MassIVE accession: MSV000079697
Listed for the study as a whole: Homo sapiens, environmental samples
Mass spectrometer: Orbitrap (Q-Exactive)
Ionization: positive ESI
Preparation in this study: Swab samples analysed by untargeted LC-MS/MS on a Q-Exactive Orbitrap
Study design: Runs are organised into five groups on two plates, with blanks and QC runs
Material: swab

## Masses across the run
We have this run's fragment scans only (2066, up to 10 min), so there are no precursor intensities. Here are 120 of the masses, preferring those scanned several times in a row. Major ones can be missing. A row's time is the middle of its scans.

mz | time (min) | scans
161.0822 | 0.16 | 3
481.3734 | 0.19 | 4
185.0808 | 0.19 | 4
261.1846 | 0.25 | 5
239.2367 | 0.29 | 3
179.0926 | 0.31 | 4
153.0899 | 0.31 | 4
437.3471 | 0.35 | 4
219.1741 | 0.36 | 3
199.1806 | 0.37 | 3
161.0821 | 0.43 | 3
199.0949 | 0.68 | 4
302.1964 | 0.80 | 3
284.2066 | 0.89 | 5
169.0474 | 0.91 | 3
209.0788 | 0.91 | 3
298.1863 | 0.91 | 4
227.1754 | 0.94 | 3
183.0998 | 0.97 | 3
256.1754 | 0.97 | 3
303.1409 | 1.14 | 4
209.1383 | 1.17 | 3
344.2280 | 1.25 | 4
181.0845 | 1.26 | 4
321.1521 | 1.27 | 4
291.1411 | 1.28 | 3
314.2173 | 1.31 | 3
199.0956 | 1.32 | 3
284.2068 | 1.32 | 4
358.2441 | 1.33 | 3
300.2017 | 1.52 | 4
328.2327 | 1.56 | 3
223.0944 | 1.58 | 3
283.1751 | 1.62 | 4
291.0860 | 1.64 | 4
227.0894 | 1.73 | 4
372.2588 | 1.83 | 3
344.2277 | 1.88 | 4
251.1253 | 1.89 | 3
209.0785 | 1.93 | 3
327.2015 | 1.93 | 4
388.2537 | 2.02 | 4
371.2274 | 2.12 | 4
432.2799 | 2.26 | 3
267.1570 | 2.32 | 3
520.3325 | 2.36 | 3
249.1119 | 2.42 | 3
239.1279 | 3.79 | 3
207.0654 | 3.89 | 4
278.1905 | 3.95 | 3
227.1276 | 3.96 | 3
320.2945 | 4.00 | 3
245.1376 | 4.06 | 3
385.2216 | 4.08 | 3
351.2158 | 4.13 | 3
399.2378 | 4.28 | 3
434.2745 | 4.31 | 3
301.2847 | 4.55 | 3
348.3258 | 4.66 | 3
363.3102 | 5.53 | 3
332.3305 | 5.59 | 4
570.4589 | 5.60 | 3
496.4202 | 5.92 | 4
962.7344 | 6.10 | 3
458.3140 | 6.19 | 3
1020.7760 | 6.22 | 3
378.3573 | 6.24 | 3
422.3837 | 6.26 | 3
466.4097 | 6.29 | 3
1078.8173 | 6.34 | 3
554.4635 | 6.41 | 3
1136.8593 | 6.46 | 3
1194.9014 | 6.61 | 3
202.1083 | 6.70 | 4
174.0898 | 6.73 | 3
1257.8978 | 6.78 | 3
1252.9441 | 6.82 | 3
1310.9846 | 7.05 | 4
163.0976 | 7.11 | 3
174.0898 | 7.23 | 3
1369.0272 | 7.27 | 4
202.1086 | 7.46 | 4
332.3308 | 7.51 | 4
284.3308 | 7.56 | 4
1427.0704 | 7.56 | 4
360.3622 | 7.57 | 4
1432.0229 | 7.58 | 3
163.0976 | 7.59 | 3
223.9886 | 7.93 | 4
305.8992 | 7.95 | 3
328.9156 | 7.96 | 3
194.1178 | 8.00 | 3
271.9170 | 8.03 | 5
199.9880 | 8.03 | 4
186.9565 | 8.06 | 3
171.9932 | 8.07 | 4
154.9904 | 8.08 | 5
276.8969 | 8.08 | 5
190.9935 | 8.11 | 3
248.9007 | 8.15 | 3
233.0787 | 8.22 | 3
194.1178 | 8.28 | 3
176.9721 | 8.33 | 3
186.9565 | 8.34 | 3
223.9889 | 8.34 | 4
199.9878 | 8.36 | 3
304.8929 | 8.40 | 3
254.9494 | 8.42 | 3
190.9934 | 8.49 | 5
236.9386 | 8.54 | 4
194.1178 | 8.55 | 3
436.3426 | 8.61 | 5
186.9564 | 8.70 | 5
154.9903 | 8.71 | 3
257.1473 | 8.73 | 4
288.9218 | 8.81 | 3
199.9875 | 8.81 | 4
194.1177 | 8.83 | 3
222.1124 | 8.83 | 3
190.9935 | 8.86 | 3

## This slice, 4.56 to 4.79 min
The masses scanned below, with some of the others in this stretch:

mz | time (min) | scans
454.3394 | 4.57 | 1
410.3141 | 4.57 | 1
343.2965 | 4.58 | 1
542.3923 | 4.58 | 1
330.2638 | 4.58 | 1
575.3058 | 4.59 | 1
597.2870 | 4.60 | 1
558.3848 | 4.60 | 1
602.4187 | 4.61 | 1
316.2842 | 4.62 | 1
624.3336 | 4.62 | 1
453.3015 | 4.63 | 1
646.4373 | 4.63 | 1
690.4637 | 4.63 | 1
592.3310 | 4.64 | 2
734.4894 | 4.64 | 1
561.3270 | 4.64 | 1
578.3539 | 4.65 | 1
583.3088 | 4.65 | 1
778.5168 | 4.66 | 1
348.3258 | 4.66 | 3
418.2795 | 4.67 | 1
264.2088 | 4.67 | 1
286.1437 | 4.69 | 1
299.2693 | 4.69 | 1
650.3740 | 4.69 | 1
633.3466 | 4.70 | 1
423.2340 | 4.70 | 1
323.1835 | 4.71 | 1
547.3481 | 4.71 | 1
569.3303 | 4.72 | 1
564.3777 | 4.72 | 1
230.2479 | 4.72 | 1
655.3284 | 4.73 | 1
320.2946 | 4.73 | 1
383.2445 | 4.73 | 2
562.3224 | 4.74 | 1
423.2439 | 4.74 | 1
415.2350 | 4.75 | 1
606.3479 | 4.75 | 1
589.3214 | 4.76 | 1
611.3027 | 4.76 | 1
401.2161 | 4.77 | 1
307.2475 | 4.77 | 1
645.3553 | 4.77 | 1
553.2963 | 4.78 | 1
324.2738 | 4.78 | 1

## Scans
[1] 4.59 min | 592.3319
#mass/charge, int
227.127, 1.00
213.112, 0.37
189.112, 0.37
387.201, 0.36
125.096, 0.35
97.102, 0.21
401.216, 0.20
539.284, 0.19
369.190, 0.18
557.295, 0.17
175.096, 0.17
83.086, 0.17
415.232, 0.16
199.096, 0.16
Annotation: Best ion formula, uncertain: C28H50NO12+.
Fragment ions:
  83.086 = C6H11+
  97.102 = C7H13+
  125.096 = C8H13O+
  175.096 = C8H15O4+
  189.112 = C9H17O4+
  199.096 = C10H15O4+
  213.112 = C11H17O4+
  227.127 = C12H19O4+
  369.190 = C19H29O7+
  387.201 = C19H31O8+
  401.216 = C20H33O8+
  415.232 = C21H35O8+
  539.284 = C28H43O10+ (2 H2O + NH3 lost)
  557.295 = C28H45O11+ (H2O + NH3 lost)

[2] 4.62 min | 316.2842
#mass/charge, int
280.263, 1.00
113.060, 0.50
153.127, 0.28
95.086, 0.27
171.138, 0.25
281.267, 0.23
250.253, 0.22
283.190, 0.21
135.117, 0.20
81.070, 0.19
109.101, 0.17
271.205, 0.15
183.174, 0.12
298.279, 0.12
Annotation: Ion C18H38NO3+, likely [M+H]+ of C18H37NO3; structure open. (p = 0.72).
Fragment ions:
  81.070 = C6H9+
  95.086 = C7H11+
  109.101 = C8H13+
  113.060 = C6H9O2+
  135.117 = C10H15+
  153.127 = C10H17O+
  171.138 = C10H19O2+
  183.174 = C12H23O+
  250.253 = C17H32N+
  280.263 = C18H34NO+ (2 H2O lost)

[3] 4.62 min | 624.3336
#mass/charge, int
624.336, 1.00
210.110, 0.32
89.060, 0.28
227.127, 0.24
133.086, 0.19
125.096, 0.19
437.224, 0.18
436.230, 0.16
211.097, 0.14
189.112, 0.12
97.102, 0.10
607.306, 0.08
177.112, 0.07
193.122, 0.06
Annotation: Ion C30H51NNaO11+, likely [M+Na]+ of C30H51NO11; structure open. (p = 0.77).
Fragment ions:
  89.060 = C4H9O2+
  97.102 = C7H13+
  125.096 = C8H13O+
  177.112 = C8H17O4+
  189.112 = C9H17O4+
  193.122 = C12H17O2+
  210.110 = C9H17NNaO3+
  211.097 = C11H15O4+
  227.127 = C12H19O4+
  436.230 = C21H35NNaO7+
  624.336 = C30H51NNaO11+ precursor

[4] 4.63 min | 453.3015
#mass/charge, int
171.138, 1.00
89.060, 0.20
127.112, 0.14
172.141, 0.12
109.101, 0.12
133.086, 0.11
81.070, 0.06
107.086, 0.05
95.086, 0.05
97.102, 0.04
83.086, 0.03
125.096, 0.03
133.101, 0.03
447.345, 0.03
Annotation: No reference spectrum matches. No formula scored well. Small ions: 127.112 C8H15O+, 109.101 C8H13+, 89.060 C4H9O2+, 81.070 C6H9+. Possible markers: 89.060 (polyethylene glycol unit).

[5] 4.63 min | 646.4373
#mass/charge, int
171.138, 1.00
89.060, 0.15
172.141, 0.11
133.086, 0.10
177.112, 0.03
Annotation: Likely CCCCCCCC(=O)OCCOCCOCCOCCOCCOCCOCCOCCOCCOCCOCCO (C30H60O13, [M+NH4]+). (p = 0.73). Likely class: Fatty Acyls.
Fragment ions:
  89.060 = C4H9O2+ (piece *CCOCCO)
  171.138 = C10H19O2+ (piece *CCOC(=O)CCCCCCC)
Structure candidates for C30H60O13 [M+NH4]+, most likely first:
  0.73 CCCCCCCC(=O)OCCOCCOCCOCCOCCOCCOCCOCCOCCOCCOCCO
  0.07 CCCCC(CC)C(=O)OCCOCCOCCOCCOCCOCCOCCOCCOCCOCCOCCO
  0.20 other

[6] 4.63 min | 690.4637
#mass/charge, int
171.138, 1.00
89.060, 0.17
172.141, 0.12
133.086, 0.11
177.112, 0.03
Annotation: Likely CCCCCCCC(=O)OCCOCCOCCOCCOCCOCCOCCOCCOCCOCCOCCOCCO (C32H64O14, [M+NH4]+). (p = 0.77). Likely class: Fatty Acyls.
Fragment ions:
  89.060 = C4H9O2+ (piece *CCOCCO)
  171.138 = C10H19O2+ (piece *CCOC(=O)CCCCCCC)
Structure candidates for C32H64O14 [M+NH4]+, most likely first:
  0.77 CCCCCCCC(=O)OCCOCCOCCOCCOCCOCCOCCOCCOCCOCCOCCOCCO
  0.23 other

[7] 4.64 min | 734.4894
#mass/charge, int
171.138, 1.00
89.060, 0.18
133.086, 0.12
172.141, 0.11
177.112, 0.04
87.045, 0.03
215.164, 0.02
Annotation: Likely CCCCCCCC(=O)OCCOCCOCCOCCOCCOCCOCCOCCOCCOCCOCCOCCOCCO (C34H68O15, [M+NH4]+). (p = 0.74). Likely class: Fatty Acyls.
Fragment ions:
  89.060 = C4H9O2+ (piece *CCOCCO)
  171.138 = C10H19O2+ (piece *CCOC(=O)CCCCCCC)
Structure candidates for C34H68O15 [M+NH4]+, most likely first:
  0.74 CCCCCCCC(=O)OCCOCCOCCOCCOCCOCCOCCOCCOCCOCCOCCOCCOCCO
  0.04 CCCCC(CC)C(=O)OCCOCCOCCOCCOCCOCCOCCOCCOCCOCCOCCOCCOCCO
  0.22 other

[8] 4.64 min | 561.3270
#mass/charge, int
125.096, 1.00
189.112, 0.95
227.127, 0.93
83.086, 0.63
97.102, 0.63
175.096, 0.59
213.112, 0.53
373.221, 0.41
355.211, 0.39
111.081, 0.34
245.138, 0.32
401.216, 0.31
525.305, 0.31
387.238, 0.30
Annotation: Best ion formula, uncertain: C28H49O11+.
Fragment ions:
  83.086 = C6H11+
  97.102 = C7H13+
  111.081 = C7H11O+
  125.096 = C8H13O+
  175.096 = C8H15O4+
  189.112 = C9H17O4+
  213.112 = C11H17O4+
  227.127 = C12H19O4+
  245.138 = C12H21O5+
  355.211 = C19H31O6+
  373.221 = C19H33O7+
  387.238 = C20H35O7+
  401.216 = C20H33O8+
  525.305 = C28H45O9+ (2 H2O lost)

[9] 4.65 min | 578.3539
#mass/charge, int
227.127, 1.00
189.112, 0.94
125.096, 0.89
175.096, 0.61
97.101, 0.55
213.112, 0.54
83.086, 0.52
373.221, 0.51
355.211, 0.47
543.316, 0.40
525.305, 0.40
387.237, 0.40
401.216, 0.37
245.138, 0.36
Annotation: Best ion formula, uncertain: C28H52NO11+.
Fragment ions:
  83.086 = C6H11+
  97.101 = C7H13+
  125.096 = C8H13O+
  175.096 = C8H15O4+
  189.112 = C9H17O4+
  213.112 = C11H17O4+
  227.127 = C12H19O4+
  245.138 = C12H21O5+
  355.211 = C19H31O6+
  373.221 = C19H33O7+
  387.237 = C20H35O7+
  401.216 = C20H33O8+
  525.305 = C28H45O9+ (2 H2O + NH3 lost)
  543.316 = C28H47O10+ (H2O + NH3 lost)

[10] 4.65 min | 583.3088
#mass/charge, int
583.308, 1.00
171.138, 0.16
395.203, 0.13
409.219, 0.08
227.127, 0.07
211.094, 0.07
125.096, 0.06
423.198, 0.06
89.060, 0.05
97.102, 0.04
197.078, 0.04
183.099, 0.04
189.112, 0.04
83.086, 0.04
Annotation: Best ion formula, uncertain: C28H48NaO11+. (p = 0.57).
Fragment ions:
  83.086 = C6H11+
  89.060 = C4H9O2+
  97.102 = C7H13+
  125.096 = C8H13O+
  171.138 = C10H19O2+
  183.099 = C8H16NaO3+
  189.112 = C9H17O4+
  197.078 = C8H14NaO4+
  211.094 = C9H16NaO4+
  227.127 = C12H19O4+
  395.203 = C19H32NaO7+
  409.219 = C20H34NaO7+
  423.198 = C20H32NaO8+
  583.308 = C28H48NaO11+ precursor

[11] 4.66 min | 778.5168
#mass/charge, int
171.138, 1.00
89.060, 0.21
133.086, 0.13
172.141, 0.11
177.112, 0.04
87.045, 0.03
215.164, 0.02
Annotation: Likely CCCCCCCC(=O)OCCOCCOCCOCCOCCOCCOCCOCCOCCOCCOCCOCCOCCOCCO (C36H72O16, [M+NH4]+). (p = 0.72). Likely class: Fatty Acyls.
Fragment ions:
  89.060 = C4H9O2+ (piece *CCOCCO)
  171.138 = C10H19O2+ (piece *CCOC(=O)CCCCCCC)
Structure candidates for C36H72O16 [M+NH4]+, most likely first:
  0.72 CCCCCCCC(=O)OCCOCCOCCOCCOCCOCCOCCOCCOCCOCCOCCOCCOCCOCCO
  0.04 CCCCC(CC)C(=O)OCCOCCOCCOCCOCCOCCOCCOCCOCCOCCOCCOCCOCCOCCO
  0.24 other

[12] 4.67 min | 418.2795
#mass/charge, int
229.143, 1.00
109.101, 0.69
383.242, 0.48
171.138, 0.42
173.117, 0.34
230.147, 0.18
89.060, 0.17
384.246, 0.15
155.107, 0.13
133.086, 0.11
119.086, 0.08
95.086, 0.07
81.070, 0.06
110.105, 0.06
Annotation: Best ion formula, uncertain: C21H40NO7+.
Fragment ions:
  81.070 = C6H9+
  89.060 = C4H9O2+
  95.086 = C7H11+
  109.101 = C8H13+
  119.086 = C9H11+
  155.107 = C9H15O2+
  171.138 = C10H19O2+
  173.117 = C9H17O3+
  229.143 = C12H21O4+
  383.242 = C21H35O6+ (H2O + NH3 lost)

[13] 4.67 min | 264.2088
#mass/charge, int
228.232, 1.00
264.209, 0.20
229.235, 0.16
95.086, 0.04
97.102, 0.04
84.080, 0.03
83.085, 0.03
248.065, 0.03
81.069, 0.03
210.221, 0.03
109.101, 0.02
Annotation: Best ion formula, uncertain: C14H31ClNO+. (p = 0.57).
Fragment ions:
  228.232 = C14H30NO+ (HCl lost)
  264.209 = C14H31ClNO+ precursor

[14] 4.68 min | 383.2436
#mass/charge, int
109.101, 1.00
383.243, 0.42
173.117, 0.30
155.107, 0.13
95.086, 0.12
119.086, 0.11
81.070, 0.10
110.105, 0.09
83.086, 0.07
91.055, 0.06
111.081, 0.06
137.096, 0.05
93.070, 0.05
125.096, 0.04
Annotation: Best ion formula, uncertain: C21H35O6+. (p = 0.73).
Fragment ions:
  81.070 = C6H9+
  83.086 = C6H11+
  91.055 = C7H7+
  93.070 = C7H9+
  95.086 = C7H11+
  109.101 = C8H13+
  111.081 = C7H11O+
  119.086 = C9H11+
  137.096 = C9H13O+
  155.107 = C9H15O2+
  173.117 = C9H17O3+
  383.243 = C21H35O6+ precursor

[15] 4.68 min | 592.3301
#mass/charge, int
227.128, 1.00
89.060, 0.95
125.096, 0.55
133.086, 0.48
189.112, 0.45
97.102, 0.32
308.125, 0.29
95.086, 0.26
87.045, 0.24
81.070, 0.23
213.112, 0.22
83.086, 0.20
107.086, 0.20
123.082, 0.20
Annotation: Best ion formula, uncertain: C28H50NO12+.
Fragment ions:
  81.070 = C6H9+
  83.086 = C6H11+
  87.045 = C4H7O2+
  89.060 = C4H9O2+
  95.086 = C7H11+
  97.102 = C7H13+
  107.086 = C8H11+
  125.096 = C8H13O+
  189.112 = C9H17O4+
  213.112 = C11H17O4+
  227.128 = C12H19O4+
  308.125 = C16H20O6+•

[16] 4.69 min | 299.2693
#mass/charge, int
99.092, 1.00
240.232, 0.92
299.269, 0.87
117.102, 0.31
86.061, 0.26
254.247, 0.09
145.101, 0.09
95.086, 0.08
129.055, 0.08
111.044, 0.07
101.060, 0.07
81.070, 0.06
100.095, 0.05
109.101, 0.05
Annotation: Best ion formula, uncertain: C17H35N2O2+. This scan alone may not settle the call. (p = 0.72).
Fragment ions:
  81.070 = C6H9+
  86.061 = C4H8NO+
  95.086 = C7H11+
  99.092 = C5H11N2+
  101.060 = C5H9O2+
  109.101 = C8H13+
  111.044 = C6H7O2+
  117.102 = C5H13N2O+
  145.101 = C11H13+
  240.232 = C15H30NO+ (C2H5NO lost)
  254.247 = C16H32NO+ (CH3NO lost)
  299.269 = C17H35N2O2+ precursor

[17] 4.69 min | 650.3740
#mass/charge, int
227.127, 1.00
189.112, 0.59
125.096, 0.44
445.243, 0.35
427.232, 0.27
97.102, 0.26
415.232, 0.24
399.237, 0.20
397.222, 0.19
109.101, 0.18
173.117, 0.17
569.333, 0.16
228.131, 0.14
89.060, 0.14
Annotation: Best ion formula, uncertain: C31H56NO13+.
Fragment ions:
  89.060 = C4H9O2+
  97.102 = C7H13+
  109.101 = C8H13+
  125.096 = C8H13O+
  173.117 = C9H17O3+
  189.112 = C9H17O4+
  227.127 = C12H19O4+
  397.222 = C21H33O7+
  399.237 = C21H35O7+
  415.232 = C21H35O8+
  427.232 = C22H35O8+
  445.243 = C22H37O9+
  569.333 = C30H49O10+

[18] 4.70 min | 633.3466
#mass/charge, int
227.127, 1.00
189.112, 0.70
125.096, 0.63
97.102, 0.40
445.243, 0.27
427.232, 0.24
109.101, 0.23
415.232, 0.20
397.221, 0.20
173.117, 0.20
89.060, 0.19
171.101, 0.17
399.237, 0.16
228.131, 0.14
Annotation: Best ion formula, uncertain: C31H53O13+. Another ion of the same compound would help confirm this. (p = 0.86).
Fragment ions:
  89.060 = C4H9O2+
  97.102 = C7H13+
  109.101 = C8H13+
  125.096 = C8H13O+
  171.101 = C9H15O3+
  173.117 = C9H17O3+
  189.112 = C9H17O4+
  227.127 = C12H19O4+
  397.221 = C21H33O7+
  399.237 = C21H35O7+
  415.232 = C21H35O8+
  427.232 = C22H35O8+
  445.243 = C22H37O9+

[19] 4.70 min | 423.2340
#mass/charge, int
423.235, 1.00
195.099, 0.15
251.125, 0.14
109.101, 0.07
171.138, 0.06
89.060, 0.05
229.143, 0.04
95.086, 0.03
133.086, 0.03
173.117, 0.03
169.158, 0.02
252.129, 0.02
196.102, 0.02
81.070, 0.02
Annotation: Ion C21H36NaO7+, likely [M+Na]+ of C21H36O7; structure open. This scan alone may not settle the call. (p = 0.79).
Fragment ions:
  81.070 = C6H9+
  89.060 = C4H9O2+
  95.086 = C7H11+
  109.101 = C8H13+
  169.158 = C11H21O+
  171.138 = C10H19O2+
  173.117 = C9H17O3+
  195.099 = C9H16NaO3+
  229.143 = C12H21O4+
  251.125 = C12H20NaO4+
  423.235 = C21H36NaO7+ precursor

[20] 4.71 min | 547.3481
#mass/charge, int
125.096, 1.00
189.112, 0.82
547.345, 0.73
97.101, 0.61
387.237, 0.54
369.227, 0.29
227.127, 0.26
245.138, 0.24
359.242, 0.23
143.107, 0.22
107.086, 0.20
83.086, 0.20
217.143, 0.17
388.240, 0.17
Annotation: Ion C28H51O10+, likely [M+H]+ of C28H50O10; structure open. (p = 0.85).
Fragment ions:
  83.086 = C6H11+
  97.101 = C7H13+
  107.086 = C8H11+
  125.096 = C8H13O+
  143.107 = C8H15O2+
  189.112 = C9H17O4+
  217.143 = C11H21O4+
  227.127 = C12H19O4+
  245.138 = C12H21O5+
  359.242 = C19H35O6+
  369.227 = C20H33O6+
  387.237 = C20H35O7+
  547.345 = C28H51O10+ precursor

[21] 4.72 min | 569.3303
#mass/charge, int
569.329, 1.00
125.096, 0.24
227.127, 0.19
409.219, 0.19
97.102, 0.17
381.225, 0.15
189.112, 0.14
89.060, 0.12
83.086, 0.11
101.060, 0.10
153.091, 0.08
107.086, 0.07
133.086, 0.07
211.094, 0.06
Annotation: Comes out with scan 20, and together they fit one molecule, C28H50O10, as [M+H]+ there and [M+Na]+ here. The ion is then C28H50NaO10+.
Fragment ions:
  83.086 = C6H11+
  89.060 = C4H9O2+
  97.102 = C7H13+
  101.060 = C5H9O2+
  107.086 = C8H11+
  125.096 = C8H13O+
  153.091 = C9H13O2+
  189.112 = C9H17O4+
  211.094 = C9H16NaO4+
  227.127 = C12H19O4+
  381.225 = C19H34NaO6+
  409.219 = C20H34NaO7+
  569.329 = C28H50NaO10+ precursor

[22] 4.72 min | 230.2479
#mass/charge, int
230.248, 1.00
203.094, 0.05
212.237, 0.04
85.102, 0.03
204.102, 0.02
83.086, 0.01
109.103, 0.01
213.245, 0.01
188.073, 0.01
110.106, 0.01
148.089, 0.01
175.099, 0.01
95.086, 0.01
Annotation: Best ion formula, uncertain: C14H32NO+.

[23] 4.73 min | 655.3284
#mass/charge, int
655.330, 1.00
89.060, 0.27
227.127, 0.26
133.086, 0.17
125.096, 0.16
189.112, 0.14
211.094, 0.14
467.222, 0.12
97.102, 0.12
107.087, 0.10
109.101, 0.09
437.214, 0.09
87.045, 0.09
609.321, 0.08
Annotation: Best ion formula, uncertain: C31H52NaO13+.
Fragment ions:
  87.045 = C4H7O2+
  89.060 = C4H9O2+
  97.102 = C7H13+
  109.101 = C8H13+
  125.096 = C8H13O+
  189.112 = C9H17O4+
  211.094 = C9H16NaO4+
  227.127 = C12H19O4+
  437.214 = C21H34NaO8+
  655.330 = C31H52NaO13+ precursor

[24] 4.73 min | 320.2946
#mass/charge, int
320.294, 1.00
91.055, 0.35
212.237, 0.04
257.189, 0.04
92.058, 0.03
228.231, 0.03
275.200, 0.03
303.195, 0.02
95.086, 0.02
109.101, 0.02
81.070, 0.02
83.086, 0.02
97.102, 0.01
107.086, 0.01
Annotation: Ion C21H38NO+, likely [M]+ of C21H38NO; structure open. (p = 0.77). Likely class: Benzene and substituted derivatives.
Fragment ions:
  81.070 = C6H9+
  83.086 = C6H11+
  91.055 = C7H7+
  95.086 = C7H11+
  109.101 = C8H13+
  212.237 = C14H30N+
  228.231 = C14H30NO+ (C7H8 lost)
  320.294 = C21H38NO+ precursor
Structure candidates for C21H38NO [M]+, most likely first:
  0.41 benzyl-(2-hydroxydodecyl)-dimethylazanium, CCCCCCCCCCC(O)C[N+](C)(C)Cc1ccccc1
  0.59 other

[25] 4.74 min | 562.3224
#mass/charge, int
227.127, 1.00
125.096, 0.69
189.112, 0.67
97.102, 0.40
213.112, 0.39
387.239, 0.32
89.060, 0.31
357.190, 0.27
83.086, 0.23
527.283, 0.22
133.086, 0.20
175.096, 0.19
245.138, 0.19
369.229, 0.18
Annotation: Best ion formula, uncertain: C27H48NO11+. This spectrum alone may not be enough to confirm it. (p = 0.66).
Fragment ions:
  83.086 = C6H11+
  89.060 = C4H9O2+
  97.102 = C7H13+
  125.096 = C8H13O+
  175.096 = C8H15O4+
  189.112 = C9H17O4+
  213.112 = C11H17O4+
  227.127 = C12H19O4+
  245.138 = C12H21O5+
  357.190 = C18H29O7+
  387.239 = C20H35O7+
  527.283 = C27H43O10+ (H2O + NH3 lost)

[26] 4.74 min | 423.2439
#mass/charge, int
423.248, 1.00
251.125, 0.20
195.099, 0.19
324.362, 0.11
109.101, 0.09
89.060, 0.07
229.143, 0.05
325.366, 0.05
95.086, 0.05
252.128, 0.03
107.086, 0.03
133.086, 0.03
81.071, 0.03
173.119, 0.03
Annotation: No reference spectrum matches. No formula scored well. Small ions: 109.101 C8H13+, 107.086 C8H11+, 95.086 C7H11+, 89.060 C4H9O2+, 81.071 C6H9+. Possible markers: 89.060 (polyethylene glycol unit).

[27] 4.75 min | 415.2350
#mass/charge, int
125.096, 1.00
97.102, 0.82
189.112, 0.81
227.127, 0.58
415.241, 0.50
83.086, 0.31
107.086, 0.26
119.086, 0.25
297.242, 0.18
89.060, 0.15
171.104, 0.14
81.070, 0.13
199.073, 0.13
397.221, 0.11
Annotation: Best ion formula, uncertain: C21H35O8+. This scan alone may not settle the call. (p = 0.81).
Fragment ions:
  81.070 = C6H9+
  83.086 = C6H11+
  89.060 = C4H9O2+
  97.102 = C7H13+
  107.086 = C8H11+
  119.086 = C9H11+
  125.096 = C8H13O+
  189.112 = C9H17O4+
  227.127 = C12H19O4+
  297.242 = C18H33O3+
  397.221 = C21H33O7+ (H2O lost)

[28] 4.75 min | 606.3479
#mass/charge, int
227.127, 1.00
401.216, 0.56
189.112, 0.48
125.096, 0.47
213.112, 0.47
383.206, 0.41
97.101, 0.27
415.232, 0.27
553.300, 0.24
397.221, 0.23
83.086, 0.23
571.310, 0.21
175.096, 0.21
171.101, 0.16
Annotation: Best ion formula, uncertain: C29H52NO12+.
Fragment ions:
  83.086 = C6H11+
  97.101 = C7H13+
  125.096 = C8H13O+
  171.101 = C9H15O3+
  175.096 = C8H15O4+
  189.112 = C9H17O4+
  213.112 = C11H17O4+
  227.127 = C12H19O4+
  383.206 = C20H31O7+
  397.221 = C21H33O7+
  401.216 = C20H33O8+
  415.232 = C21H35O8+
  553.300 = C29H45O10+ (2 H2O + NH3 lost)
  571.310 = C29H47O11+ (H2O + NH3 lost)

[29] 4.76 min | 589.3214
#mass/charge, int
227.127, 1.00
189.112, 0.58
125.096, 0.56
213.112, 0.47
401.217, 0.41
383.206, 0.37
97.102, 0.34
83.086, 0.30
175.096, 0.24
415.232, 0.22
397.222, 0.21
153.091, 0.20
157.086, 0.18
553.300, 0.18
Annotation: Best ion formula, uncertain: C29H49O12+.
Fragment ions:
  83.086 = C6H11+
  97.102 = C7H13+
  125.096 = C8H13O+
  153.091 = C9H13O2+
  157.086 = C8H13O3+
  175.096 = C8H15O4+
  189.112 = C9H17O4+
  213.112 = C11H17O4+
  227.127 = C12H19O4+
  383.206 = C20H31O7+
  397.222 = C21H33O7+
  401.217 = C20H33O8+
  415.232 = C21H35O8+
  553.300 = C29H45O10+ (2 H2O lost)

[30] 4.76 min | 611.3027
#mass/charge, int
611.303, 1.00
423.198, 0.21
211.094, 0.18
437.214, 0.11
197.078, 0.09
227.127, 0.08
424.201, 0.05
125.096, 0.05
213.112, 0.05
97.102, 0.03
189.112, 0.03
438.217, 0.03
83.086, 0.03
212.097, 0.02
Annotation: Best ion formula, uncertain: C29H48NaO12+.
Fragment ions:
  83.086 = C6H11+
  97.102 = C7H13+
  125.096 = C8H13O+
  189.112 = C9H17O4+
  197.078 = C8H14NaO4+
  211.094 = C9H16NaO4+
  213.112 = C11H17O4+
  227.127 = C12H19O4+
  423.198 = C20H32NaO8+
  437.214 = C21H34NaO8+
  611.303 = C29H48NaO12+ precursor

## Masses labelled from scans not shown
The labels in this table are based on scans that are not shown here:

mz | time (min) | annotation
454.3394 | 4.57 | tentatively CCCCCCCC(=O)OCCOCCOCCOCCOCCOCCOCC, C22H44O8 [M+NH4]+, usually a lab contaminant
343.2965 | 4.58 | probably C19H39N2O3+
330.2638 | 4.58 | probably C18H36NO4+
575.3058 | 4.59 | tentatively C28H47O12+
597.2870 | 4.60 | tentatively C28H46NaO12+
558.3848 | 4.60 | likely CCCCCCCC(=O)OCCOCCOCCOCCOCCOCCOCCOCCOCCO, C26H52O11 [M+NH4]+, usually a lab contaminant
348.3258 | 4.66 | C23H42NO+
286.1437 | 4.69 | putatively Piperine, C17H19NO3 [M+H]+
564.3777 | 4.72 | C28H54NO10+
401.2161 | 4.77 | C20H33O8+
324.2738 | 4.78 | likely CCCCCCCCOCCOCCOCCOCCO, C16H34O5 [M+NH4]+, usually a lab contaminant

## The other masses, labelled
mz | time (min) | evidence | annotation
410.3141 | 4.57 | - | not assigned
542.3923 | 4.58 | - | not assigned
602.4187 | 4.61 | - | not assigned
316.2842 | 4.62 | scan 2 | probably C18H37NO3 [M+H]+
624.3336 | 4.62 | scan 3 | probably C30H51NO11 [M+Na]+
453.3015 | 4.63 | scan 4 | not assigned
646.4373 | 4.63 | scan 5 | likely CCCCCCCC(=O)OCCOCCOCCOCCOCCOCCOCCOCCOCCOCCOCCO, C30H60O13 [M+NH4]+, usually a lab contaminant
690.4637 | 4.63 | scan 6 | likely CCCCCCCC(=O)OCCOCCOCCOCCOCCOCCOCCOCCOCCOCCOCCOCCO, C32H64O14 [M+NH4]+, usually a lab contaminant
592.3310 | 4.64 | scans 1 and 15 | tentatively C28H50NO12+
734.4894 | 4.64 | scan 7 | likely CCCCCCCC(=O)OCCOCCOCCOCCOCCOCCOCCOCCOCCOCCOCCOCCOCCO, C34H68O15 [M+NH4]+, usually a lab contaminant
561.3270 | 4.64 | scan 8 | tentatively C28H49O11+
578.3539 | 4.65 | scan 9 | tentatively C28H52NO11+
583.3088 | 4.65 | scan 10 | tentatively C28H48NaO11+
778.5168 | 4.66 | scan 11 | likely CCCCCCCC(=O)OCCOCCOCCOCCOCCOCCOCCOCCOCCOCCOCCOCCOCCOCCO, C36H72O16 [M+NH4]+, usually a lab contaminant
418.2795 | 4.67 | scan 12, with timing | probably [M+NH4]+ of the molecule that gives 423.2340 (C21H36O7)
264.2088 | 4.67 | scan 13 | tentatively C14H31ClNO+
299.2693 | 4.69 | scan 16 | tentatively C17H35N2O2+
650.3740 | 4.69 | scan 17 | tentatively C31H56NO13+
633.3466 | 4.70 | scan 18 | tentatively C31H53O13+
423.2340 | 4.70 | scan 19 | probably C21H36O7 [M+Na]+
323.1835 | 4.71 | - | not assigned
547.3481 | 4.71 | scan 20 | probably C28H50O10 [M+H]+
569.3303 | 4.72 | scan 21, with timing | probably [M+Na]+ of the molecule that gives 547.3481 (C28H50O10)
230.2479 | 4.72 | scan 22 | tentatively C14H32NO+
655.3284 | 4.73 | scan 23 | tentatively C31H52NaO13+
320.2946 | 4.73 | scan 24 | probably C21H38NO [M]+
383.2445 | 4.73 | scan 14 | tentatively C21H35O6+
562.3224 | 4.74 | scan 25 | tentatively C27H48NO11+
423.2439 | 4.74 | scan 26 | not assigned
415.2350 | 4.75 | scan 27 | tentatively C21H35O8+
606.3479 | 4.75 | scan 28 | tentatively C29H52NO12+
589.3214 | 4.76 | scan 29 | tentatively C29H49O12+
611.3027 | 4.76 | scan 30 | tentatively C29H48NaO12+
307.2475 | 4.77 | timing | probably [M+H]+ of the molecule that gives 324.2738 (likely CCCCCCCCOCCOCCOCCOCCO), usually a lab contaminant
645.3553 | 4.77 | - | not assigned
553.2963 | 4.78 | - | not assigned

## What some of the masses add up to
- At 4.70 min, 2 masses probably come from one molecule, C21H36O7: 423.2340 [M+Na]+ and 418.2795 [M+NH4]+.
- At 4.71 min, 2 masses probably come from one molecule, C28H50O10: 547.3481 [M+H]+ and 569.3303 [M+Na]+.
- At 4.78 min, 2 masses probably come from one molecule, likely CCCCCCCCOCCOCCOCCOCCO (C16H34O5), usually a lab contaminant: 324.2738 [M+NH4]+ and 307.2475 [M+H]+.